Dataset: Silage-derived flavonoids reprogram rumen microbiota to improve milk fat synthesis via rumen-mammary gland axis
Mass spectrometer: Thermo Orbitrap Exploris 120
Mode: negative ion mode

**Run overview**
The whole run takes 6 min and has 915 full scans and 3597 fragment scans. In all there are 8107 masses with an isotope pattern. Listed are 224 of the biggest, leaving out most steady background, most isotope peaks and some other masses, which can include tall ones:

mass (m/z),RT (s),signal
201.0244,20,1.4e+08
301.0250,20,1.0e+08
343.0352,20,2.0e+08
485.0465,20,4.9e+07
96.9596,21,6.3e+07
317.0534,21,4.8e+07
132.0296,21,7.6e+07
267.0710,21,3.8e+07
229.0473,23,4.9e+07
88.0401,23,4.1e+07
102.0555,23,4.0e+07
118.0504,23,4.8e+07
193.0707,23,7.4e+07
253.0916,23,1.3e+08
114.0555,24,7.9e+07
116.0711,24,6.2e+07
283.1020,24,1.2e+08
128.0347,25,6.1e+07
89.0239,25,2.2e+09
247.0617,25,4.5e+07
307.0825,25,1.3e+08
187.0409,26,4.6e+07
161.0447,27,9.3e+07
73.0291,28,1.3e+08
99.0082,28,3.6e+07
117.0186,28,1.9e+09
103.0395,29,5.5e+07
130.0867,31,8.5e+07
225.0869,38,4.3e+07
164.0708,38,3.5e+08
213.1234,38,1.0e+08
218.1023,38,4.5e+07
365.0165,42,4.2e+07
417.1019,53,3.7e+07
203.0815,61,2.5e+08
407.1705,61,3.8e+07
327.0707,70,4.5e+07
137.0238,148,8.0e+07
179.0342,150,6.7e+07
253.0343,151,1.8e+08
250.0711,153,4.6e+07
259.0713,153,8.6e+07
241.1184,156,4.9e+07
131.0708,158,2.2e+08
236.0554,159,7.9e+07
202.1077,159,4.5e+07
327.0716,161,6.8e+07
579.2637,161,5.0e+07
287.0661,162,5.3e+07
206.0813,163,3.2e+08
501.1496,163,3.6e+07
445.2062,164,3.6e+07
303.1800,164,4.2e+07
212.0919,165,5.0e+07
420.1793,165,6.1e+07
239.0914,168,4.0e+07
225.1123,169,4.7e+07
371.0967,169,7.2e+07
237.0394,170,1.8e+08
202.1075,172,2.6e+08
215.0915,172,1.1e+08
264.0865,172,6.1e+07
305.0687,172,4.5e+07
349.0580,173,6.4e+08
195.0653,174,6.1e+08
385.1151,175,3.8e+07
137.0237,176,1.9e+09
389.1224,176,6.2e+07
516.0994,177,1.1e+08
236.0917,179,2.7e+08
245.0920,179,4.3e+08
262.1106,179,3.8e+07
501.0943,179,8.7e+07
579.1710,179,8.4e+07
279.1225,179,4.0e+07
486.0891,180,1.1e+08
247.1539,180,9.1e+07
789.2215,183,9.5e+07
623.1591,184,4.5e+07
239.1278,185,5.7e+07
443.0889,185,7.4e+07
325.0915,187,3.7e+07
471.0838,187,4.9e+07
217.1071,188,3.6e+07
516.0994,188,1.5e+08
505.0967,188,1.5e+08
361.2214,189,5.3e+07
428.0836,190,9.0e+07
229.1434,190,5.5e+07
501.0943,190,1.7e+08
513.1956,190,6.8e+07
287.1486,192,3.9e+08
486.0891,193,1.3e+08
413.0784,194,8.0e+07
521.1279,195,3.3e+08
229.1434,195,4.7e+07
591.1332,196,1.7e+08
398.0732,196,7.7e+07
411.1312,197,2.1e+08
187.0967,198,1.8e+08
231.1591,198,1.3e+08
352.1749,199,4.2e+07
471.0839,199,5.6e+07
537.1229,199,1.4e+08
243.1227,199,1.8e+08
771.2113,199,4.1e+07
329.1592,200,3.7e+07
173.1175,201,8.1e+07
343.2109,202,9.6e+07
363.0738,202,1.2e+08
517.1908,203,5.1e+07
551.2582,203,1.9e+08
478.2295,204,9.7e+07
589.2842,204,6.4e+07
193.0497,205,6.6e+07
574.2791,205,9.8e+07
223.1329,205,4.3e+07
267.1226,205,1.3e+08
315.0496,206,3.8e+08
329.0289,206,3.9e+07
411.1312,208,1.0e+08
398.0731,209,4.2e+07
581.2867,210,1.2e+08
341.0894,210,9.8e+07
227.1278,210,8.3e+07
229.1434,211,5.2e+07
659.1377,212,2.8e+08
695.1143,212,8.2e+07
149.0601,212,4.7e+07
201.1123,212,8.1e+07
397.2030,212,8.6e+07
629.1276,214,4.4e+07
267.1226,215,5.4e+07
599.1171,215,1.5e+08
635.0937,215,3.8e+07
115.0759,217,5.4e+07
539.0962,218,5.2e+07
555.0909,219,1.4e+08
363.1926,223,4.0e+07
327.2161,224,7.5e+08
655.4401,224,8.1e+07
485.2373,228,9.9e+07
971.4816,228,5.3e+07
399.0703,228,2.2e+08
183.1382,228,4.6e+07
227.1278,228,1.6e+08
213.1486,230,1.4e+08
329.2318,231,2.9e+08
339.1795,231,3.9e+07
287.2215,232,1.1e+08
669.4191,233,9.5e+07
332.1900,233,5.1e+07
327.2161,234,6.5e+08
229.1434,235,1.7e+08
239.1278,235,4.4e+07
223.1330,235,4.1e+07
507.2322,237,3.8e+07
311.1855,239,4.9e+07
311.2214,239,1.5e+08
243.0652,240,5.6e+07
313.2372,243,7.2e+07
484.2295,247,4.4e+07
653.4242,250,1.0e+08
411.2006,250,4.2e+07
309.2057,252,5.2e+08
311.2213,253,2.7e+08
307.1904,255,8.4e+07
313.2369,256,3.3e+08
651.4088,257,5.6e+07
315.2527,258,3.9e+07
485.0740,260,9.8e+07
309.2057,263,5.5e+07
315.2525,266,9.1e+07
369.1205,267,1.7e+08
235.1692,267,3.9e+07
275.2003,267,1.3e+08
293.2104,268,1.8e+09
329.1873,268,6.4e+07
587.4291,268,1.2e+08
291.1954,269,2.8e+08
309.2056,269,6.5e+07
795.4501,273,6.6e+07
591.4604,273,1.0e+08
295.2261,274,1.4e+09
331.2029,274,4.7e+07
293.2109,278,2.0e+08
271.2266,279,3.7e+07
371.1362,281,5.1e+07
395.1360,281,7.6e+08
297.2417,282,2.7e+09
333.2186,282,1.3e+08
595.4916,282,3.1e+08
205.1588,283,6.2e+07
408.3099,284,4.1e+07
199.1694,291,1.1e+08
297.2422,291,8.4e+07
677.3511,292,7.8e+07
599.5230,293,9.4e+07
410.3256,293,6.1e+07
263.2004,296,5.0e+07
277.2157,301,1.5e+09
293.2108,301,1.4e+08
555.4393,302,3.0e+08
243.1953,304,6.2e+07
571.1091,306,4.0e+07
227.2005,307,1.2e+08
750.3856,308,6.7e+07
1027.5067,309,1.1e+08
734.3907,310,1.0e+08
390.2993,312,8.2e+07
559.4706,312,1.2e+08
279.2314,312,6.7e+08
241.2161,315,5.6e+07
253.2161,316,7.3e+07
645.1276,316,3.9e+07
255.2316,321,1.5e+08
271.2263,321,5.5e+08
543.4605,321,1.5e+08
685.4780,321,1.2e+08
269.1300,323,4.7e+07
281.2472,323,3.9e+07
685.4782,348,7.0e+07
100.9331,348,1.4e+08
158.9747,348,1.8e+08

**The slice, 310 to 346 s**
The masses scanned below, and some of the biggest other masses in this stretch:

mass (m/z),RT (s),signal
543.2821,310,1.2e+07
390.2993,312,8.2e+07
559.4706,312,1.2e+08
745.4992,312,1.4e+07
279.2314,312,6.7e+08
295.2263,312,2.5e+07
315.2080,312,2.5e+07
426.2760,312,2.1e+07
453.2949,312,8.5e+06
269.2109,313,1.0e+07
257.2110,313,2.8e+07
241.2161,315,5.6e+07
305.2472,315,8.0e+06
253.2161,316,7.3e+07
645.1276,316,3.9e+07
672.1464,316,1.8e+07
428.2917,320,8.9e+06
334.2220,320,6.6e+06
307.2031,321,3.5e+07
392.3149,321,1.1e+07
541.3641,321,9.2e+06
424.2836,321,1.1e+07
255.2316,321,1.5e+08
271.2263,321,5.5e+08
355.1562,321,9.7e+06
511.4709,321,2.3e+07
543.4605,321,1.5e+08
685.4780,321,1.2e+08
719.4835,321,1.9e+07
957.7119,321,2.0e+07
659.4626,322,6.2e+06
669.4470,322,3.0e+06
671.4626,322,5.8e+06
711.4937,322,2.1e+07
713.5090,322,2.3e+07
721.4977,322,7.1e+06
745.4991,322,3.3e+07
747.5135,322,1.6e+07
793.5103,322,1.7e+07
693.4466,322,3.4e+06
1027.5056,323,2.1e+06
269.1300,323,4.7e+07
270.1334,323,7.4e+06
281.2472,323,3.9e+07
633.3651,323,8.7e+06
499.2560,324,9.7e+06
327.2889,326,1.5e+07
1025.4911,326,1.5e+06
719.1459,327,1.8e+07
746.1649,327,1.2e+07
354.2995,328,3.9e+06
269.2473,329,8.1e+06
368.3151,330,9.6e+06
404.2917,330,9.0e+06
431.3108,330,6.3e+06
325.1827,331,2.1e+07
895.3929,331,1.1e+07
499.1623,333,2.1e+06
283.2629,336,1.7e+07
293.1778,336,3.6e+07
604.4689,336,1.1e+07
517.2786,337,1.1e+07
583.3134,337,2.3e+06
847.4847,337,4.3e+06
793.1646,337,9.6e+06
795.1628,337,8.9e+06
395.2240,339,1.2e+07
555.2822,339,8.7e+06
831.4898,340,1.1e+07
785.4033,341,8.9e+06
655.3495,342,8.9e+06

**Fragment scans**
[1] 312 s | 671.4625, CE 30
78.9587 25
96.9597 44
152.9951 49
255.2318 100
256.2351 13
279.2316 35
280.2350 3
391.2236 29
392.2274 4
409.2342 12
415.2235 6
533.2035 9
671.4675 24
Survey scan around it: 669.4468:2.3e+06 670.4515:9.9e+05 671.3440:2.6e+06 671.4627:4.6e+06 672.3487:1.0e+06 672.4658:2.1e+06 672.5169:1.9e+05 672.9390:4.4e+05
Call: The fragments point to phosphatidic acid: PA 16:0_18:2, C37H69O8P, [M-H]-.
Peak assignments: 78.9587 = O3P-; 152.9951 = C3H6O5P-; 255.2318 = C16H31O2-; 279.2316 = C18H31O2-; 391.2236 = C19H36O6P-; 409.2342 = C19H38O7P-; 415.2235 = C21H36O6P-; 671.4675 = C37H68O8P- (precursor)

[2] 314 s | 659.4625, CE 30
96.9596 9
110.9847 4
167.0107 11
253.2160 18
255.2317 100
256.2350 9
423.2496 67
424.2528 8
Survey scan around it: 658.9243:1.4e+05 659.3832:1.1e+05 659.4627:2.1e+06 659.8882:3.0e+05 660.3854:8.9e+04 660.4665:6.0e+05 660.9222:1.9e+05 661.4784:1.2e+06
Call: Tentatively CCCCCCC=CCCCCCCCC(=O)OC(COC(=O)CCCCCCCCCCCCCCC)COP(=O)(O)OC or a related isomer (C36H69O8P, [M-H]-). Estimated probability 0.53. Class: Glycerophospholipids.
Peak assignments: 110.9847 = CH4O4P-; 167.0107 = C4H8O5P-; 253.2160 = C16H29O2-; 255.2317 = C16H31O2-; 423.2496 = C20H40O7P-

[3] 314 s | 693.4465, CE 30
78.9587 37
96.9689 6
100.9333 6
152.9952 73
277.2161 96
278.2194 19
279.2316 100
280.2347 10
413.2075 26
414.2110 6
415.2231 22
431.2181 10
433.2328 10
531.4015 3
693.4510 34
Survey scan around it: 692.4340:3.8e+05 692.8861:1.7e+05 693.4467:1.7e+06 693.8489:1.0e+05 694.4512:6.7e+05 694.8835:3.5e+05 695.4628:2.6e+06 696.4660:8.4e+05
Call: Appears at about the same time as scan 1, and the two masses fit one molecule, C37H69O8P, as [M-H]- there and [M+Na-2H]- here. So this ion is probably C37H67NaO8P-.
Peak assignments: 78.9587 = O3P-; 96.9689 = H2O4P-; 277.2161 = C18H29O2-; 279.2316 = C18H31O2-; 413.2075 = C21H34O6P-; 415.2231 = C21H36O6P-; 431.2181 = C21H36O7P-; 433.2328 = C19H39NaO7P-; 693.4510 = C37H67NaO8P- (precursor)

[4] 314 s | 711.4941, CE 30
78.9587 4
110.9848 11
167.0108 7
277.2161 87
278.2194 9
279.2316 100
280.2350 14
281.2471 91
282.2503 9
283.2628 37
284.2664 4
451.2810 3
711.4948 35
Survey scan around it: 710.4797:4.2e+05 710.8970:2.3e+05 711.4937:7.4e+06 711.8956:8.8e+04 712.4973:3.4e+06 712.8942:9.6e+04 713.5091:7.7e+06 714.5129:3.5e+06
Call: Likely formula C40H73O8P ([M-H]-, ion C40H72O8P-). Estimated probability 1.00. Class: Glycerophospholipids.
Peak assignments: 78.9587 = O3P-; 110.9848 = CH4O4P-; 167.0108 = C4H8O5P-; 277.2161 = C18H29O2-; 279.2316 = C18H31O2-; 281.2471 = C18H33O2-; 283.2628 = C18H35O2-; 711.4948 = C40H72O8P- (precursor)

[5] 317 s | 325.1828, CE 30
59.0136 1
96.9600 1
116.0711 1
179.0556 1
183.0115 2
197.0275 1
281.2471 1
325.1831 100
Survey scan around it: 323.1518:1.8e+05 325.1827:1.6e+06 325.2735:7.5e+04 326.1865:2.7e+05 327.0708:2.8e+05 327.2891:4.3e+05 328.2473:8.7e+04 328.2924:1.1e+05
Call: Likely formula C18H30O3S ([M-H]-, ion C18H29O3S-). A better scan would help confirm this. Estimated probability 0.81.
Peak assignments: 59.0136 = C2H3O2-; 183.0115 = C8H7O3S-; 197.0275 = C9H9O3S-; 325.1831 = C18H29O3S- (precursor)
Possible structures for C18H30O3S [M-H]- (probability): Dodecylbenzenesulfonic acid, CCCCCCCCCCCCc1ccc(S(=O)(=O)O)cc1: 29%; 2-dodecylbenzenesulfonic acid, CCCCCCCCCCCCc1ccccc1S(=O)(=O)O: 8%; 4-dodecan-3-ylbenzenesulfonic acid, CCCCCCCCCC(CC)c1ccc(S(=O)(=O)O)cc1: 7%; something else: 56%

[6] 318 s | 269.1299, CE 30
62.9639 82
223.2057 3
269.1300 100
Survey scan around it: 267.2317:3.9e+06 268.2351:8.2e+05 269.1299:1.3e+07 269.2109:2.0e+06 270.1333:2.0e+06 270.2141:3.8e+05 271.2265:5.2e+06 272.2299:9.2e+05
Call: Likely formula C14H23O3P ([M-H]-, ion C14H22O3P-). Estimated probability 0.90.

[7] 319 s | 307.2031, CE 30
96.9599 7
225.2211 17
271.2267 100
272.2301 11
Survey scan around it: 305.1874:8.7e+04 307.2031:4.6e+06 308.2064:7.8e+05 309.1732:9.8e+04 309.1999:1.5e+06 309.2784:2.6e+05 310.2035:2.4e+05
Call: Tentatively hydroxyhexadecanoate, CCCCCCCCCCCCCCC(O)C(=O)O or a related isomer (C16H32O3, [M+Cl]-). Estimated probability 0.56. Class: Fatty Acyls.
Peak assignments: 225.2211 = C15H29O- loss of CH3ClO2; 271.2267 = C16H31O3- loss of HCl
Possible structures for C16H32O3 [M+Cl]- (probability): hydroxyhexadecanoate, CCCCCCCCCCCCCCC(O)C(=O)O: 28%; 7-hydroxyhexadecanoic acid, CCCCCCCCCC(O)CCCCCC(=O)O: 9%; 16-hydroxypalmitic acid, O=C(O)CCCCCCCCCCCCCCCO: 9%; something else: 54%

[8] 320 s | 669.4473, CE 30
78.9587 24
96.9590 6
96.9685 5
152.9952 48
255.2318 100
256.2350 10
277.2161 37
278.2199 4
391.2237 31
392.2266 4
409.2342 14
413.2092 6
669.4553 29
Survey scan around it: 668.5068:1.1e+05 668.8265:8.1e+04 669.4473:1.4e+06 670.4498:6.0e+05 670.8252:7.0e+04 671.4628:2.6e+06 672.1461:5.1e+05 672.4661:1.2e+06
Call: [M-H]- of PA 16:0_18:3, C37H67O8P (rule-based lipid annotation).
Peak assignments: 78.9587 = O3P-; 96.9685 = H2O4P-; 152.9952 = C3H6O5P-; 255.2318 = C16H31O2-; 277.2161 = C18H29O2-; 391.2237 = C19H36O6P-; 409.2342 = C19H38O7P-; 413.2092 = C21H34O6P-; 669.4553 = C37H66O8P- (precursor)

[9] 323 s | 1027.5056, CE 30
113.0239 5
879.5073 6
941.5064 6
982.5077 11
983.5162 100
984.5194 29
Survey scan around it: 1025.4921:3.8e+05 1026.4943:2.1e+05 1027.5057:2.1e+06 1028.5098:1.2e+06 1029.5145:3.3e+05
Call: Likely formula C51H80O21 ([M-H]-, ion C51H79O21-). Estimated probability 0.98. Class: Prenol lipids.
Peak assignments: 113.0239 = C5H5O3-; 879.5073 = C47H75O15-; 941.5064 = C48H77O18- loss of C3H2O3; 982.5077 = C50H78O19-•; 983.5162 = C50H79O19- loss of CO2
Possible structures for C51H80O21 [M-H]- (probability): 3-(4'O-Malonyl)Rha(1-2)Gal(1-2)GluA-Soyasaponenol B( NMR), CC1OC(OC2C(OC3C(OC4CCC5(C)C(CCC6(C)C5CC=C5C7CC(C)(C)CC(O)C7(C)CCC56C)C4(C)CO)OC(C(=O)O)C(O)C3O)OC(CO)C(O)C2O)C(O)C(O)C1OC(=O)CC(=O)O: 16%; CC1OC(OC2CCC3(C)C(CCC4(C)C3C=CC35OCC6(CCC(C)(C)CC63)C(O)CC45C)C2(C)CO)C(OC2OC(COC(=O)CC(=O)O)C(O)C(O)C2O)C(OC2OC(CO)C(O)C(O)C2O)C1O: 6%; something else: 78%

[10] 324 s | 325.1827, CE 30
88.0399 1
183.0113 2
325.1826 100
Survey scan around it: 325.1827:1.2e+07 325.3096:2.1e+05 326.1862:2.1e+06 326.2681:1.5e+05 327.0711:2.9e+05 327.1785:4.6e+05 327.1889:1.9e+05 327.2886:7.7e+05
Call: Likely formula C18H30O3S ([M-H]-, ion C18H29O3S-). Estimated probability 0.81. Class: Benzene and substituted derivatives. A better scan would help confirm this.
Peak assignments: 183.0113 = C8H7O3S-; 325.1826 = C18H29O3S- (precursor)
Possible structures for C18H30O3S [M-H]- (probability): Dodecylbenzenesulfonic acid, CCCCCCCCCCCCc1ccc(S(=O)(=O)O)cc1: 29%; 2-dodecylbenzenesulfonic acid, CCCCCCCCCCCCc1ccccc1S(=O)(=O)O: 8%; 4-dodecan-3-ylbenzenesulfonic acid, CCCCCCCCCC(CC)c1ccc(S(=O)(=O)O)cc1: 7%; something else: 56%

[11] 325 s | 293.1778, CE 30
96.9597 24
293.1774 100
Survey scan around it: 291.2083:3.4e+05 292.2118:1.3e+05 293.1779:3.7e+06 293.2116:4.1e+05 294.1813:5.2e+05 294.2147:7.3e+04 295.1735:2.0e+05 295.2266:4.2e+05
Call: Likely formula C14H30O4S ([M-H]-, ion C14H29O4S-). Estimated probability 0.96.
Peak assignments: 96.9597 = HO4S-; 293.1774 = C14H29O4S- (precursor)

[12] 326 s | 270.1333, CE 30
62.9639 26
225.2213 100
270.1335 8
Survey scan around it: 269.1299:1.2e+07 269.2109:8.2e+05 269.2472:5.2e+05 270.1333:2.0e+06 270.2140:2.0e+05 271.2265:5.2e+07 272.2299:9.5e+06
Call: Composition C14H22O3P-; not identified further. The selected precursor is its M+1 isotope peak.

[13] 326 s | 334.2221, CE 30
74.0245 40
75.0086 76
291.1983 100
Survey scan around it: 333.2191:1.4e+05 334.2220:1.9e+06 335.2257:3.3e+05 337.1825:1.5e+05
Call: Comes out with scan 7, and together they fit one molecule, C16H32O3, as [M+Cl]- there and [M+NO3]- here. That would make the ion C16H32NO6-.
Peak assignments: 74.0245 = C2H4NO2-; 75.0086 = C2H3O3-

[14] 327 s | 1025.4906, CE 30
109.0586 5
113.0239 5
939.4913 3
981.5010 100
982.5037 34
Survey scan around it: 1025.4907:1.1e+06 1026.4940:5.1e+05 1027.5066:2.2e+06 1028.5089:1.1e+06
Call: Likely formula C51H78O21 ([M-H]-, ion C51H77O21-). Estimated probability 0.98.
Peak assignments: 113.0239 = C5H5O3-; 981.5010 = C50H77O19- loss of CO2

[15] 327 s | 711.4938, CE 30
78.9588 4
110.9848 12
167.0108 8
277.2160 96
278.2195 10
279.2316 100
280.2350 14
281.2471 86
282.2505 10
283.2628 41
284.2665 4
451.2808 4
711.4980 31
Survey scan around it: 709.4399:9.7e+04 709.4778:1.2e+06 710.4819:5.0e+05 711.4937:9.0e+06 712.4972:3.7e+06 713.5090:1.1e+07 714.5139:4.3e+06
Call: Likely formula C40H73O8P ([M-H]-, ion C40H72O8P-). Estimated probability 1.00. Class: Glycerophospholipids.
Peak assignments: 110.9848 = CH4O4P-; 167.0108 = C4H8O5P-; 277.2160 = C18H29O2-; 279.2316 = C18H31O2-; 281.2471 = C18H33O2-; 283.2628 = C18H35O2-; 451.2808 = C22H44O7P-; 711.4980 = C40H72O8P- (precursor)

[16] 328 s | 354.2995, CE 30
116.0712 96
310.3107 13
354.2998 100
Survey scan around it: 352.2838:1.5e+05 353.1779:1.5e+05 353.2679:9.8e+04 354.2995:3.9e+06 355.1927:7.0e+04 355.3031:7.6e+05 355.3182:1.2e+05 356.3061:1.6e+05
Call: Composition C21H40NO3-; not identified further. Estimated probability 1.00.
Peak assignments: 116.0712 = C5H10NO2-; 310.3107 = C20H40NO- loss of CO2; 354.2998 = C21H40NO3- (precursor)

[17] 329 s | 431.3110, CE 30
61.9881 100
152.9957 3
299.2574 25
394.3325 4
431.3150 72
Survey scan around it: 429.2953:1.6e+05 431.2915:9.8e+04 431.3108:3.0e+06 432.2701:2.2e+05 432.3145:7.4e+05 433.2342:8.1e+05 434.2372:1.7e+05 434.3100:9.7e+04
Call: Candidate ion formulas, none certain: C22H43N2O6- 0.43.

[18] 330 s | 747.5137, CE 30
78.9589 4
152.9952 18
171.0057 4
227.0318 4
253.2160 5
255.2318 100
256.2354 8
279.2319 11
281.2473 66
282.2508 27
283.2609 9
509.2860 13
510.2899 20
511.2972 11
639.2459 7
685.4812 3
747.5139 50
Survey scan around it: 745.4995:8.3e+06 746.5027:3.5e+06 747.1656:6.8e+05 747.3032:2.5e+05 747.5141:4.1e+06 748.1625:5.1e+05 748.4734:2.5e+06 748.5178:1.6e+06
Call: The fragments point to phosphatidylglycerol (or its isomer BMP): PG 16:0_18:1, C40H77O10P, [M-H]-.
Peak assignments: 78.9589 = O3P-; 152.9952 = C3H6O5P-; 171.0057 = C3H8O6P-; 227.0318 = C6H12O7P-; 253.2160 = C16H29O2-; 255.2318 = C16H31O2-; 279.2319 = C18H31O2-; 281.2473 = C18H33O2-; 509.2860 = C24H46O9P-; 747.5139 = C40H76O10P- (precursor)

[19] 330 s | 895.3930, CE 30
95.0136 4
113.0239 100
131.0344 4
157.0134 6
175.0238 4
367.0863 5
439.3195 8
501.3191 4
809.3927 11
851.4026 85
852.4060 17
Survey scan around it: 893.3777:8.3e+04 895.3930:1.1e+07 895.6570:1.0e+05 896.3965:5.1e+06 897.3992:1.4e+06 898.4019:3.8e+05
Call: Likely formula C44H64O19 ([M-H]-, ion C44H63O19-). Estimated probability 0.94.
Peak assignments: 113.0239 = C5H5O3-; 157.0134 = C6H5O5-; 175.0238 = C6H7O6-; 367.0863 = C13H19O12-; 439.3195 = C29H43O3-; 501.3191 = C30H45O6-; 809.3927 = C41H61O16- loss of C3H2O3; 851.4026 = C43H63O17- loss of CO2

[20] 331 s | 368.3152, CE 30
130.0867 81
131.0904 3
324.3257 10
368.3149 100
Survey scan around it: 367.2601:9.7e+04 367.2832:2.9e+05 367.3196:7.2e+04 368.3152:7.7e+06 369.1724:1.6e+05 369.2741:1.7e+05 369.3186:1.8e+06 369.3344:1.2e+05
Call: Composition C22H42NO3-; not identified further. Estimated probability 1.00.
Peak assignments: 130.0867 = C6H12NO2-; 324.3257 = C21H42NO- loss of CO2; 368.3149 = C22H42NO3- (precursor)

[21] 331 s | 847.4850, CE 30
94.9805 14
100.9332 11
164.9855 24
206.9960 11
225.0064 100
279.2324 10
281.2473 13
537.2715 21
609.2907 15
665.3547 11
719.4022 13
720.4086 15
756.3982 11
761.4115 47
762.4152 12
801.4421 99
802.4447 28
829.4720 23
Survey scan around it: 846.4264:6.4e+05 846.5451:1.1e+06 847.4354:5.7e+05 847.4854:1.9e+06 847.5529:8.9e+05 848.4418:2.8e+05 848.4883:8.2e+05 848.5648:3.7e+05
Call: Precursor loses C2H6O to 801.4421.

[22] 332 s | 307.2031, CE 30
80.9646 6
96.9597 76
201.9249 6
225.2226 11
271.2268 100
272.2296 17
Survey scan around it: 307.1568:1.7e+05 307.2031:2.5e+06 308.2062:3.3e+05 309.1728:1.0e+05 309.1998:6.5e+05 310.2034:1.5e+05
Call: Likely formula C16H32O3 ([M+Cl]-, ion C16H32ClO3-).

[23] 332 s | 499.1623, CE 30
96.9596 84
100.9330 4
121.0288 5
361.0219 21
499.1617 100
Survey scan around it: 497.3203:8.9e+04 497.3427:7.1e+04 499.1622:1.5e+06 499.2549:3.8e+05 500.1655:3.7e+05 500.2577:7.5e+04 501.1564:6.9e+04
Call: Formula C23H32O10S ([M-H]-), rings plus double bonds: 8. No structure assigned.
Peak assignments: 96.9596 = HO4S-; 121.0288 = C7H5O2-; 361.0219 = C13H13O10S-; 499.1617 = C23H31O10S- (precursor)

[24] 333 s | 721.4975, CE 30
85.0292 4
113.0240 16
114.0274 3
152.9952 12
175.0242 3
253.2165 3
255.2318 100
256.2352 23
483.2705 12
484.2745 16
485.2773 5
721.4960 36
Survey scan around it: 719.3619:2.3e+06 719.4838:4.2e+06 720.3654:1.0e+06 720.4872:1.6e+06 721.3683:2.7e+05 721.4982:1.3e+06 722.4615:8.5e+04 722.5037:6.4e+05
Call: phosphatidylglycerol (or its isomer BMP); PG 16:0_16:0; C38H75O10P; [M-H]-.
Peak assignments: 85.0292 = C4H5O2-; 113.0240 = C5H5O3-; 152.9952 = C3H6O5P-; 255.2318 = C16H31O2-; 483.2705 = C22H44O9P-; 721.4960 = C38H74O10P- (precursor)

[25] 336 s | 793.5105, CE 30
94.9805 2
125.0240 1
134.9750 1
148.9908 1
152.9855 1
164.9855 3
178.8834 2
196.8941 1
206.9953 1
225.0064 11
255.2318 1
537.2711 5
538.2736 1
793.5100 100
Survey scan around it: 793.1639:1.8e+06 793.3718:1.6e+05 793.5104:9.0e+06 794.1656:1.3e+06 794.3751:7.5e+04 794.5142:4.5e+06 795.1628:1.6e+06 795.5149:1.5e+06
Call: sulfoquinovosyldiacylglycerol; SQDG 32:0; C41H78O12S; [M-H]-.
Peak assignments: 94.9805 = CH3O3S-; 125.0240 = C6H5O3-; 134.9750 = C3H3O4S-; 148.9908 = C4H5O4S-; 152.9855 = C3H5O5S-; 164.9855 = C4H5O5S-; 206.9953 = C6H7O6S-; 225.0064 = C6H9O7S-; 255.2318 = C16H31O2-; 537.2711 = C25H45O10S-; 793.5100 = C41H77O12S- (precursor)

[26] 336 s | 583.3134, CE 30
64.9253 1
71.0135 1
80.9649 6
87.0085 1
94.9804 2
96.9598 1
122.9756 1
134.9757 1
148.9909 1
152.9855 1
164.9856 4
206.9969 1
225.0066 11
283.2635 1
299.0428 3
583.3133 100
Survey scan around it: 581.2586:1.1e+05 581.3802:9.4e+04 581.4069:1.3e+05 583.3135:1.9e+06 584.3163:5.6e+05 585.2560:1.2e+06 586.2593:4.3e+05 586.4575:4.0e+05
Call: Composition C27H51O11S-; not identified further. Estimated probability 0.99. Class: Glycerolipids.
Peak assignments: 71.0135 = C3H3O2-; 80.9649 = HO3S-; 87.0085 = C3H3O3-; 94.9804 = CH3O3S-; 96.9598 = HO4S-; 122.9756 = C2H3O4S-; 134.9757 = C3H3O4S-; 148.9909 = C4H5O4S-; 152.9855 = C3H5O5S-; 164.9856 = C4H5O5S-; 206.9969 = C6H7O6S-; 225.0066 = C6H9O7S-; 283.2635 = C18H35O2-; 299.0428 = C9H15O9S-; 583.3133 = C27H51O11S- (precursor)

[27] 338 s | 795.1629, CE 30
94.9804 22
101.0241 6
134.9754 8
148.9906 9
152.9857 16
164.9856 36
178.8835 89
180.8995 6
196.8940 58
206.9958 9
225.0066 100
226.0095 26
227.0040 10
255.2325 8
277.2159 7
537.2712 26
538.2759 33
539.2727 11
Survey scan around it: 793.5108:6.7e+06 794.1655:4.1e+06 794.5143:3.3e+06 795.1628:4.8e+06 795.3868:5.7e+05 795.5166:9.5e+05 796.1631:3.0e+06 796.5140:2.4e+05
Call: Fragments with one fitting formula: 101.0241 C4H5O3-. The spectrum may be mixed.

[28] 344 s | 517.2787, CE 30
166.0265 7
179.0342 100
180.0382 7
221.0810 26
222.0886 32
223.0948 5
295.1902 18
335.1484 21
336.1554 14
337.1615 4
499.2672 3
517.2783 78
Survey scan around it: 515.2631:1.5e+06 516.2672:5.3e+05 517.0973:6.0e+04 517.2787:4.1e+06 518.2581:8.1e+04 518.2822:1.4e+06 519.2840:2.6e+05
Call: Likely formula C29H42O8 ([M-H]-, ion C29H41O8-). Estimated probability 0.93.
Peak assignments: 179.0342 = C9H7O4-; 221.0810 = C12H13O4-; 222.0886 = C12H14O4-•; 295.1902 = C17H27O4-; 335.1484 = C18H23O6-; 336.1554 = C18H24O6-•; 517.2783 = C29H41O8- (precursor)

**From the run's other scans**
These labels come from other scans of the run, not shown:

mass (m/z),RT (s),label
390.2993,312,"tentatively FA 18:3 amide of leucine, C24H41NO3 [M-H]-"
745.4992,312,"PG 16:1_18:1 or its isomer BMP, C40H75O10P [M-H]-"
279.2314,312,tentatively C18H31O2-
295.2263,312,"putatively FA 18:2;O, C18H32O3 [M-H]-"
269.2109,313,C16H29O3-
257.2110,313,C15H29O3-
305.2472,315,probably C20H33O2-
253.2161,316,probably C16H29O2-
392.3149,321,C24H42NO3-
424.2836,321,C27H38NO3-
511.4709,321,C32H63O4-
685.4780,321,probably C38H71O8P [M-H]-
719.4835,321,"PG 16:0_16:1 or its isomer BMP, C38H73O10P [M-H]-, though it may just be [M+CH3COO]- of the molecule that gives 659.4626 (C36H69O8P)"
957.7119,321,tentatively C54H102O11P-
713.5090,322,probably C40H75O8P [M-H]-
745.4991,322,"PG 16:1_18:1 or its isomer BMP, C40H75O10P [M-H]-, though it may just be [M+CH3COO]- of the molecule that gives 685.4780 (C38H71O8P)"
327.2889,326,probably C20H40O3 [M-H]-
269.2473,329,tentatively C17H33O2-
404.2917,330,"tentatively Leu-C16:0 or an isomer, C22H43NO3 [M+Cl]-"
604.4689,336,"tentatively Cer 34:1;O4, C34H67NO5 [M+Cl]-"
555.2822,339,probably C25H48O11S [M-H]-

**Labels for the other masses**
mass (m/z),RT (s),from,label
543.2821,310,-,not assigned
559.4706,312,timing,probably [2M-H]- of the molecule that gives 279.2314 (tentatively C18H32O2)
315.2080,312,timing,probably [M+Cl]- of the molecule that gives 279.2314 (tentatively C18H32O2)
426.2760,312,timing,probably [M+Cl]- of the molecule that gives 390.2993 (tentatively FA 18:3 amide of leucine)
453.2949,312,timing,probably [M+NO3]- of the molecule that gives 390.2993 (tentatively FA 18:3 amide of leucine)
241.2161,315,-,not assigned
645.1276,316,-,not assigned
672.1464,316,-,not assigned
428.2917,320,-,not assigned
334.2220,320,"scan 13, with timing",probably [M+NO3]- of the molecule that gives 307.2031 (tentatively hydroxyhexadecanoate or an isomer)
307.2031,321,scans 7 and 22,"tentatively hydroxyhexadecanoate or an isomer, C16H32O3 [M+Cl]-"
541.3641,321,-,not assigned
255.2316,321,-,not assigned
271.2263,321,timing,probably [M-H]- of the molecule that gives 307.2031 (tentatively hydroxyhexadecanoate or an isomer)
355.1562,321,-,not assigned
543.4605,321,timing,probably [2M-H]- of the molecule that gives 307.2031 (tentatively hydroxyhexadecanoate or an isomer)
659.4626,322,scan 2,"tentatively CCCCCCC=CCCCCCCCC(=O)OC(COC(=O)CCCCCCCCCCCCCCC)COP(=O)(O)OC or an isomer, C36H69O8P [M-H]-"
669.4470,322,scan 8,"PA 16:0_18:3, C37H67O8P [M-H]-"
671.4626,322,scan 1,"PA 16:0_18:2, C37H69O8P [M-H]-"
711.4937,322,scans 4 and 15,probably C40H73O8P [M-H]-
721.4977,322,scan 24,"PG 16:0_16:0 or its isomer BMP, C38H75O10P [M-H]-"
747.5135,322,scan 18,"PG 16:0_18:1 or its isomer BMP, C40H77O10P [M-H]-"
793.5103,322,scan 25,"SQDG 32:0, C41H78O12S [M-H]-"
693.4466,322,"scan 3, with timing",probably [M+Na-2H]- of the molecule that gives 671.4626 (PA 16:0_18:2)
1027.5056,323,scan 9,probably C51H80O21 [M-H]-
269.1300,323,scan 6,probably C14H23O3P [M-H]-
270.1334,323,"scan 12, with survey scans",probably an isotope peak of 269.1300
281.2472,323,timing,probably an in-source fragment of the molecule that gives 711.4937 (C40H73O8P)
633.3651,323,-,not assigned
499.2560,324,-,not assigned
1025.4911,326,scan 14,probably C51H78O21 [M-H]-
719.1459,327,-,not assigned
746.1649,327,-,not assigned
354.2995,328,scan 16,C21H40NO3-
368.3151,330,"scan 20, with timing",probably [M-H]- of the molecule that gives 404.2917 (tentatively Leu-C16:0 or an isomer)
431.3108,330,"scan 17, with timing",probably [M+NO3]- of the molecule that gives 404.2917 (tentatively Leu-C16:0 or an isomer)
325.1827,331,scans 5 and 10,probably C18H30O3S [M-H]-
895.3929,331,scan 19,probably C44H64O19 [M-H]-
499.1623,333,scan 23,probably C23H32O10S [M-H]-
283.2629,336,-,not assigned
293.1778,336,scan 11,probably C14H30O4S [M-H]-
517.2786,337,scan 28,probably C29H42O8 [M-H]-
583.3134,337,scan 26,C27H51O11S-
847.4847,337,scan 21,not assigned
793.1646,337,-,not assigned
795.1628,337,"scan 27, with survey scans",probably an isotope peak of 793.1646
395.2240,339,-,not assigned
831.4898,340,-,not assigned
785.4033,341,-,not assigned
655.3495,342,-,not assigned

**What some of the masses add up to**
- At 312 s, 3 masses probably come from one molecule, tentatively FA 18:3 amide of leucine (C24H41NO3): 390.2993 [M-H]-, 426.2760 [M+Cl]- and 453.2949 [M+NO3]-.
- At 312 s, 3 masses probably come from one molecule, C18H32O2: 279.2314 [M-H]-, 315.2080 [M+Cl]- and 559.4706 [2M-H]-.
- At 321 s, 4 masses probably come from one molecule, tentatively hydroxyhexadecanoate or an isomer (C16H32O3): 307.2031 [M+Cl]-, 271.2263 [M-H]-, 334.2220 [M+NO3]- and 543.4605 [2M-H]-.
- At 322 s, 2 masses probably come from one molecule, PA 16:0_18:2 (C37H69O8P): 671.4626 [M-H]- and 693.4466 [M+Na-2H]-.
- At 322 s, 2 masses probably come from one molecule, C40H73O8P: 711.4937 [M-H]- and 281.2472 fragment.
- At 330 s, 3 masses probably come from one molecule, tentatively Leu-C16:0 or an isomer (C22H43NO3): 404.2917 [M+Cl]-, 368.3151 [M-H]- and 431.3108 [M+NO3]-.